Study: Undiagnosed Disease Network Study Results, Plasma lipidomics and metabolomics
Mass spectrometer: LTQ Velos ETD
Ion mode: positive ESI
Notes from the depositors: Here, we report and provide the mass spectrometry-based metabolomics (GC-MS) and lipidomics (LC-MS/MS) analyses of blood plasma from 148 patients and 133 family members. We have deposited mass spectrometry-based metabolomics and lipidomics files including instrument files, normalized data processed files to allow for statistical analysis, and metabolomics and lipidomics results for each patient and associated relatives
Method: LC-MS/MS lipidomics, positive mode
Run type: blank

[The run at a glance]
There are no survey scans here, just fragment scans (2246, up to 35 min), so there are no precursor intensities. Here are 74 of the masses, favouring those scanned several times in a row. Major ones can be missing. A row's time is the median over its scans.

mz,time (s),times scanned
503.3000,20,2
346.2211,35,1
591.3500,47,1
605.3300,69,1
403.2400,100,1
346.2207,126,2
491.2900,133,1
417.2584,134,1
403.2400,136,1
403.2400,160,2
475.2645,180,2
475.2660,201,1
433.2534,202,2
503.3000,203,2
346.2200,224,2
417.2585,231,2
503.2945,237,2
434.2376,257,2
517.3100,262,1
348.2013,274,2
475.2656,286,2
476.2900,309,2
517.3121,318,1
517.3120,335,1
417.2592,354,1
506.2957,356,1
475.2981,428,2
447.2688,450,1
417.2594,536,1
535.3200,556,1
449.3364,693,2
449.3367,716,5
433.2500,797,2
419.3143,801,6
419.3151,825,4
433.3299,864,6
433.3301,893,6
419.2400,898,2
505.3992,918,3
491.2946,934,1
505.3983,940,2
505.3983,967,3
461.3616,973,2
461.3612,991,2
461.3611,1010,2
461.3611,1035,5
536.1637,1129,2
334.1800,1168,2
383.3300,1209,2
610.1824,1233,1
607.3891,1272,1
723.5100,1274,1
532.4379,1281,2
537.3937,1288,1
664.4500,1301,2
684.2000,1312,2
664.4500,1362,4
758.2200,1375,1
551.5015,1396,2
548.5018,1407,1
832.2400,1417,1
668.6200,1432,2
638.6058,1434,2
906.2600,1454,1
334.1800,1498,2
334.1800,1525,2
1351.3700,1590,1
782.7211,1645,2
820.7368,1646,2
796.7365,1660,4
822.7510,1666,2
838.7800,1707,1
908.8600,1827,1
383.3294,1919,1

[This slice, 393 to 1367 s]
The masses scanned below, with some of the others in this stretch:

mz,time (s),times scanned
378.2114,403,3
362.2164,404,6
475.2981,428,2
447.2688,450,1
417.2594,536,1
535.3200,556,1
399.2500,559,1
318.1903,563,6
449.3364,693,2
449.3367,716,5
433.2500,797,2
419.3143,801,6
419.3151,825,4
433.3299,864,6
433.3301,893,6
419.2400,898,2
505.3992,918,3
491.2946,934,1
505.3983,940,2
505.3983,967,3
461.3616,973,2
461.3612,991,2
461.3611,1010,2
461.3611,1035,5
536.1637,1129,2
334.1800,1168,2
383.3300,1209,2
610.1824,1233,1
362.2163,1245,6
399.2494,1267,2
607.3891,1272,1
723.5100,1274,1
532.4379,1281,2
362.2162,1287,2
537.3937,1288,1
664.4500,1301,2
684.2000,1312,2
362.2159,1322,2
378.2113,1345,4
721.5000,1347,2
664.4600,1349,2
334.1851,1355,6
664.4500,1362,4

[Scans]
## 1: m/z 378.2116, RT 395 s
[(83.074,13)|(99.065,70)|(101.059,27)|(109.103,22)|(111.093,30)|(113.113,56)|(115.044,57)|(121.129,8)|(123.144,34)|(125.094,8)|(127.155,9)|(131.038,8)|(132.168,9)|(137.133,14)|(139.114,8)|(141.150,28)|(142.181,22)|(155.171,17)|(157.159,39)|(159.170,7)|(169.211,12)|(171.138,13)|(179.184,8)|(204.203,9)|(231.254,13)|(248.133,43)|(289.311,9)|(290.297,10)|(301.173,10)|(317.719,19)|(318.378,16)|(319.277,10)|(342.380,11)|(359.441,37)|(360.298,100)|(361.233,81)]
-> Small ions: 137.133 C10H17+, 99.065 C3H7N4+. No formula scored well. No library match.

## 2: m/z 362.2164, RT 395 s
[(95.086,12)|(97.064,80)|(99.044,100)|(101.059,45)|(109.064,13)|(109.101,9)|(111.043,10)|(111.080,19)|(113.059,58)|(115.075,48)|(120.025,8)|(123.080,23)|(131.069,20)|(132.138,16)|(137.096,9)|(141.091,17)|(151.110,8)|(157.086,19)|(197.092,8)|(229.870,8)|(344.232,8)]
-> Likely formula C17H28O7 ([M+NH4]+, ion C17H32NO7+). (p = 0.80).
Peaks:
95.086 C7H11+
97.064 C6H9O+
99.044 C5H7O2+
101.059 C5H9O2+
109.064 C7H9O+
109.101 C8H13+
111.043 C6H7O2+
111.080 C7H11O+
113.059 C6H9O2+
115.075 C6H11O2+
123.080 C8H11O+
131.069 C6H11O3+
137.096 C9H13O+
141.091 C8H13O2+
157.086 C8H13O3+

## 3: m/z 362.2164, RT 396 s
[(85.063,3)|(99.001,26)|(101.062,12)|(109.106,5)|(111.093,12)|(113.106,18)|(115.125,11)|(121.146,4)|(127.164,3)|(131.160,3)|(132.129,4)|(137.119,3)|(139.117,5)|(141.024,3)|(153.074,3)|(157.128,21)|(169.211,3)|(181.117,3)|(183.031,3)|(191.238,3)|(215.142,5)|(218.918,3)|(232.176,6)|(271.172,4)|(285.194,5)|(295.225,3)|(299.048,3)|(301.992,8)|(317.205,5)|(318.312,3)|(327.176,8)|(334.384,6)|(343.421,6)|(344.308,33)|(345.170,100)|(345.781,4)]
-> Ion formula C17H32NO7+; adduct and structure open. This scan alone may not settle the call.

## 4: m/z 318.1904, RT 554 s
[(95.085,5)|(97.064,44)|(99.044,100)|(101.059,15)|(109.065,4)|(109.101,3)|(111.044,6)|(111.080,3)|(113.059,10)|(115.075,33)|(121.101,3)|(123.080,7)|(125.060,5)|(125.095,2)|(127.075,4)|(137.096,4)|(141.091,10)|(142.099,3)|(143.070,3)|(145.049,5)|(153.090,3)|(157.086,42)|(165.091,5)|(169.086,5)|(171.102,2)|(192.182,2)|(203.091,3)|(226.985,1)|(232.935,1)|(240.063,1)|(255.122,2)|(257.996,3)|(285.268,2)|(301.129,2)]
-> Likely formula C15H24O6 ([M+NH4]+, ion C15H28NO6+). (p = 0.93).
Peaks:
95.085 C7H11+
97.064 C6H9O+
99.044 C5H7O2+
101.059 C5H9O2+
111.044 C6H7O2+
113.059 C6H9O2+
115.075 C6H11O2+
123.080 C8H11O+
125.060 C7H9O2+
127.075 C7H11O2+
137.096 C9H13O+
141.091 C8H13O2+
145.049 C6H9O4+
157.086 C8H13O3+
165.091 C10H13O2+
169.086 C9H13O3+

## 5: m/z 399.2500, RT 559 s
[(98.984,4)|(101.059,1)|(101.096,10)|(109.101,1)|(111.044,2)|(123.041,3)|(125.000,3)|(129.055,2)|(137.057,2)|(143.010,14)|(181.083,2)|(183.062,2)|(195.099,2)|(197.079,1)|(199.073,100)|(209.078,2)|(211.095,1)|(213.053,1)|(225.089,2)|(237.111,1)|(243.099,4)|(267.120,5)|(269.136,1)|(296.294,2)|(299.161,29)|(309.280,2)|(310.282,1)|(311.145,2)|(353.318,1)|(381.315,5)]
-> [M+H]+ of C18H39O7P. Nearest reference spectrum Tri(butoxyethyl)phosphate, CCCCOCCOP(=O)(OCCOCCCC)OCCOCCCC; the fit is partial, so an isomer is as likely. Compound class: Organic acids and derivatives > Organic phosphoric acids and derivatives.
Peaks:
98.984 H4O4P+
101.096 C6H13O+
125.000 C2H6O4P+
143.010 C2H8O5P+
199.073 C6H16O5P+
225.089 C8H18O5P+
243.099 C8H20O6P+
299.161 C12H28O6P+

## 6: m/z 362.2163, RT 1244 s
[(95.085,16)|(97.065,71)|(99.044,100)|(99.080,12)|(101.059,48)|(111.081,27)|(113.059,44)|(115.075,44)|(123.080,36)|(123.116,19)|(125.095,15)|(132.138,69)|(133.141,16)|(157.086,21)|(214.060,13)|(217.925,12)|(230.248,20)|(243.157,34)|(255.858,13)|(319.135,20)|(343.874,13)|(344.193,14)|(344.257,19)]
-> Ion formula C17H32NO7+; adduct and structure open. (p = 0.97).
Peaks:
95.085 C7H11+
97.065 C6H9O+
99.044 C5H7O2+
99.080 C6H11O+
101.059 C5H9O2+
111.081 C7H11O+
113.059 C6H9O2+
115.075 C6H11O2+
123.080 C8H11O+
123.116 C9H15+
125.095 C8H13O+
157.086 C8H13O3+
230.248 C14H32NO+

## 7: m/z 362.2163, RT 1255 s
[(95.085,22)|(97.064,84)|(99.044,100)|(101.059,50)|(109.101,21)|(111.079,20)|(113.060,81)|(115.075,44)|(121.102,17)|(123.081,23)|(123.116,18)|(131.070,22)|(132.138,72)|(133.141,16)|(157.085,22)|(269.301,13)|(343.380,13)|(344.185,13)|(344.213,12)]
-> Ion formula C17H32NO7+; adduct and structure open. (p = 0.97).
Peaks:
95.085 C7H11+
97.064 C6H9O+
99.044 C5H7O2+
101.059 C5H9O2+
109.101 C8H13+
113.060 C6H9O2+
115.075 C6H11O2+
121.102 C9H13+
123.081 C8H11O+
123.116 C9H15+
131.070 C6H11O3+
157.085 C8H13O3+
344.185 C17H28O7+•

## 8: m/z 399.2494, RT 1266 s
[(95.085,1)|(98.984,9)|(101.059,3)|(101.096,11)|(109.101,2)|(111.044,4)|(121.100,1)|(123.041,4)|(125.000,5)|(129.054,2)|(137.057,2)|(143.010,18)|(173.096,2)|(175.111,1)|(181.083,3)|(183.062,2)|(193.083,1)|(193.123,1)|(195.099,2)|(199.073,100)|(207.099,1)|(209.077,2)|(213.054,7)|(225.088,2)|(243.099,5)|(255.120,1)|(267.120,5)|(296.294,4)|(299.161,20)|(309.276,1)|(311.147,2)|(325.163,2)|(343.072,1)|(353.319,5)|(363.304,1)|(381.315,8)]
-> [M+H]+ of C18H39O7P. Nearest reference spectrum Tri(butoxyethyl)phosphate, CCCCOCCOP(=O)(OCCOCCCC)OCCOCCCC; the fit is partial, so an isomer is as likely. Belongs to Organic acids and derivatives / Organic phosphoric acids and derivatives.
Peaks:
98.984 H4O4P+
101.096 C6H13O+
125.000 C2H6O4P+
143.010 C2H8O5P+
199.073 C6H16O5P+
225.088 C8H18O5P+
243.099 C8H20O6P+
299.161 C12H28O6P+

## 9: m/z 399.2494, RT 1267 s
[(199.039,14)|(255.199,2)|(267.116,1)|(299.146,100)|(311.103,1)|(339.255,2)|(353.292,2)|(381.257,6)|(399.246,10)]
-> Ion formula C18H40O7P+; adduct and structure open. This scan alone may not settle the call. Much of the strong signal is not assigned to this ion.

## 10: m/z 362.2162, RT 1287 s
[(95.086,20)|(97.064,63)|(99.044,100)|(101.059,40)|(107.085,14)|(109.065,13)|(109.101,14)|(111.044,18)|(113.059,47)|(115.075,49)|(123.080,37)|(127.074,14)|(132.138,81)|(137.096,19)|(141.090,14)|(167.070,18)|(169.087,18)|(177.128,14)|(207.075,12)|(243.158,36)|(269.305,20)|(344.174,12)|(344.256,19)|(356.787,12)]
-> Ion formula C17H32NO7+; adduct and structure open. (p = 0.97).
Peaks:
95.086 C7H11+
97.064 C6H9O+
99.044 C5H7O2+
101.059 C5H9O2+
107.085 C8H11+
109.065 C7H9O+
109.101 C8H13+
111.044 C6H7O2+
113.059 C6H9O2+
115.075 C6H11O2+
123.080 C8H11O+
127.074 C7H11O2+
137.096 C9H13O+
141.090 C8H13O2+
167.070 C9H11O3+
169.087 C9H13O3+
177.128 C12H17O+
243.158 C13H23O4+

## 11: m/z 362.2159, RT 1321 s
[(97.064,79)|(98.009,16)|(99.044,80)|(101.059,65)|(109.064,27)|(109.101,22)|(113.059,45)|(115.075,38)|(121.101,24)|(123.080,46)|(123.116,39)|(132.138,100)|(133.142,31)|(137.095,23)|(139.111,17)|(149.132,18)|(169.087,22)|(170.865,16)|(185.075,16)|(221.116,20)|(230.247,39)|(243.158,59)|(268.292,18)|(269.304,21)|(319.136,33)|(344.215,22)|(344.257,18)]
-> Ion formula C17H32NO7+; adduct and structure open. (p = 0.92).
Peaks:
97.064 C6H9O+
99.044 C5H7O2+
101.059 C5H9O2+
109.064 C7H9O+
109.101 C8H13+
113.059 C6H9O2+
115.075 C6H11O2+
121.101 C9H13+
123.080 C8H11O+
123.116 C9H15+
137.095 C9H13O+
139.111 C9H15O+
149.132 C11H17+
169.087 C9H13O3+
230.247 C14H32NO+
243.158 C13H23O4+

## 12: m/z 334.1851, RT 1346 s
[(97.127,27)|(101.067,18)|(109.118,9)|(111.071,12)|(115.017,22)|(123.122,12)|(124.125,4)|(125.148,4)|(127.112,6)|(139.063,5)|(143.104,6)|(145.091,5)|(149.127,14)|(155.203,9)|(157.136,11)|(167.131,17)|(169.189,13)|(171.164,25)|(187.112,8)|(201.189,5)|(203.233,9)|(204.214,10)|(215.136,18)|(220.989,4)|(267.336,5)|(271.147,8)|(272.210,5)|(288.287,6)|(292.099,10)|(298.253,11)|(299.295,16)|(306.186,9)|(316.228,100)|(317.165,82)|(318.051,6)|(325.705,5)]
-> Small ions: 149.127 C6H17N2O2+, 127.112 C8H15O+. No formula scored well. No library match.

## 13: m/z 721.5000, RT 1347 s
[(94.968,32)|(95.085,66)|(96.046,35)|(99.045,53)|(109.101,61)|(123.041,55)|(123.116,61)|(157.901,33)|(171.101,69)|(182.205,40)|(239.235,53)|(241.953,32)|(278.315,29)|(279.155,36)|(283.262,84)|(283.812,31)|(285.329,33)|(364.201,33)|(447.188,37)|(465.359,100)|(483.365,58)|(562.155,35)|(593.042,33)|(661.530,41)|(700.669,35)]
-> Tentative composition C38H74O10P+. (p = 0.57).
Peaks:
95.085 C7H11+
99.045 C5H7O2+
109.101 C8H13+
123.116 C9H15+
171.101 C9H15O3+
283.262 C18H35O2+
465.359 C28H49O5+
483.365 C28H51O6+

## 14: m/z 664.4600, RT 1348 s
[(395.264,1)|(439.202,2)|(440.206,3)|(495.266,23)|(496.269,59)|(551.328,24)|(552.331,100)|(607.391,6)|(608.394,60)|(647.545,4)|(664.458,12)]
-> Tentative composition C42H64O4P+. What was isolated is the M+1 isotope of that ion.

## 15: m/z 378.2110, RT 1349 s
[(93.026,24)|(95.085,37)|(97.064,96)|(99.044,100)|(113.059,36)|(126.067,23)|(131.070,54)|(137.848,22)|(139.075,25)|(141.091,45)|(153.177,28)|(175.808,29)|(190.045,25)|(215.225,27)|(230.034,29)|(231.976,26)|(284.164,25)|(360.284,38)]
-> Tentative composition C17H32NO8+. This spectrum alone may not be enough to confirm it. (p = 0.56).
Peaks:
95.085 C7H11+
97.064 C6H9O+
99.044 C5H7O2+
113.059 C6H9O2+
131.070 C6H11O3+
139.075 C8H11O2+
141.091 C8H13O2+

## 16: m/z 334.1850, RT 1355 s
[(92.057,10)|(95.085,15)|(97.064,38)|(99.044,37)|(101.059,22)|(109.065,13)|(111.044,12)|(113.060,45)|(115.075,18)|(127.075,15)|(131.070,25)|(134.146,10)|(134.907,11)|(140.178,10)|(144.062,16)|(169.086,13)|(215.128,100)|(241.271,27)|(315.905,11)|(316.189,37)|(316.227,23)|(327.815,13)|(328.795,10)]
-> Tentative composition C15H28NO7+. This spectrum alone may not be enough to confirm it. (p = 0.81).
Peaks:
95.085 C7H11+
97.064 C6H9O+
99.044 C5H7O2+
101.059 C5H9O2+
109.065 C7H9O+
111.044 C6H7O2+
113.060 C6H9O2+
115.075 C6H11O2+
127.075 C7H11O2+
131.070 C6H11O3+
169.086 C9H13O3+
215.128 C11H19O4+

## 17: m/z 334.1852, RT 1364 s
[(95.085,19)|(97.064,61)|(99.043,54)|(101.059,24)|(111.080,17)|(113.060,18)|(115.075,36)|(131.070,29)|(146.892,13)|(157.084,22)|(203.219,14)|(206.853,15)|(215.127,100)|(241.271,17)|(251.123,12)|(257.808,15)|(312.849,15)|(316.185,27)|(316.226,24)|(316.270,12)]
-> Tentative composition C15H28NO7+. This spectrum alone may not be enough to confirm it. (p = 0.81).
Peaks:
95.085 C7H11+
97.064 C6H9O+
99.043 C5H7O2+
101.059 C5H9O2+
111.080 C7H11O+
113.060 C6H9O2+
115.075 C6H11O2+
131.070 C6H11O3+
215.127 C11H19O4+

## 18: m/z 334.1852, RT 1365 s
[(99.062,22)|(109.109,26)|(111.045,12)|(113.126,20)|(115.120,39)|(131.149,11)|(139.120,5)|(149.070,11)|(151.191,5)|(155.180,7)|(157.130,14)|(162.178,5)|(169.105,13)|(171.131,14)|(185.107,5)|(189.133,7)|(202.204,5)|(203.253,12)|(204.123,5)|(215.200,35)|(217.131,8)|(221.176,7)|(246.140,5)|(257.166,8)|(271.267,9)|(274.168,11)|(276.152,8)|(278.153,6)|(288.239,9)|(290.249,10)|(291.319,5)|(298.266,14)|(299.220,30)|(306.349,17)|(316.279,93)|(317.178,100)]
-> Small ions: 155.180 C11H23+, 111.045 C6H7O2+. No formula scored well. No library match.

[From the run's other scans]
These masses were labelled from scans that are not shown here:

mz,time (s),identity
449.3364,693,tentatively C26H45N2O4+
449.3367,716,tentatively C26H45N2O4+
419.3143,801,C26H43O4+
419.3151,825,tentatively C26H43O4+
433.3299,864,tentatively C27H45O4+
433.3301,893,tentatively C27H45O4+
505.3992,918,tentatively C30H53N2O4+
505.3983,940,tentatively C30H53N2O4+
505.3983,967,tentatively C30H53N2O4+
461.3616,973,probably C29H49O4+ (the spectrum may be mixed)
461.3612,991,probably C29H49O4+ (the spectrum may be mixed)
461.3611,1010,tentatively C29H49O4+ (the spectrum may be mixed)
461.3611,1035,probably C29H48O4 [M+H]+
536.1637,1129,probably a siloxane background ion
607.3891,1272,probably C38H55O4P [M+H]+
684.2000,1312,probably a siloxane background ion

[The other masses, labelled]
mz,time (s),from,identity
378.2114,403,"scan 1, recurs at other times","unassigned (perhaps background, or a peak's tail)"
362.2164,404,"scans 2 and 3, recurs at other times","probably C17H28O7 [M+NH4]+ (perhaps background, or a peak's tail)"
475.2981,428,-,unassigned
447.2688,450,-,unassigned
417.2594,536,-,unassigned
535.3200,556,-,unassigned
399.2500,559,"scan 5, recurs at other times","tentatively Tri(butoxyethyl)phosphate or an isomer, C18H39O7P [M+H]+, usually a lab contaminant (perhaps background, or a peak's tail)"
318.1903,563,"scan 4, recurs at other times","probably C15H24O6 [M+NH4]+ (perhaps background, or a peak's tail)"
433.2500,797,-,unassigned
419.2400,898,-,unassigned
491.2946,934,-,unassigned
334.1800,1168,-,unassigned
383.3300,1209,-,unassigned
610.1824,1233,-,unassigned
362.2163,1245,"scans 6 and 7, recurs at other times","C17H32NO7+ (perhaps background, or a peak's tail)"
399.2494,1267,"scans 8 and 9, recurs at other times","tentatively Tri(butoxyethyl)phosphate or an isomer, C18H39O7P [M+H]+, usually a lab contaminant (perhaps background, or a peak's tail)"
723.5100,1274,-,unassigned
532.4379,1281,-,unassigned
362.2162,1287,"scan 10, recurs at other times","C17H32NO7+ (perhaps background, or a peak's tail)"
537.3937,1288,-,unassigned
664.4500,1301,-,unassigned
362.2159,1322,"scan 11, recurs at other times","C17H32NO7+ (perhaps background, or a peak's tail)"
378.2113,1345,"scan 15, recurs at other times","tentatively C17H32NO8+ (perhaps background, or a peak's tail)"
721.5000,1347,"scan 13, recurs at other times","tentatively C38H74O10P+ (perhaps background, or a peak's tail)"
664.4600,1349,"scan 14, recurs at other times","perhaps an isotope peak of C42H64O4P+ (perhaps background, or a peak's tail)"
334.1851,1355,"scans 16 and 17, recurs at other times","tentatively C15H28NO7+ (perhaps background, or a peak's tail)"
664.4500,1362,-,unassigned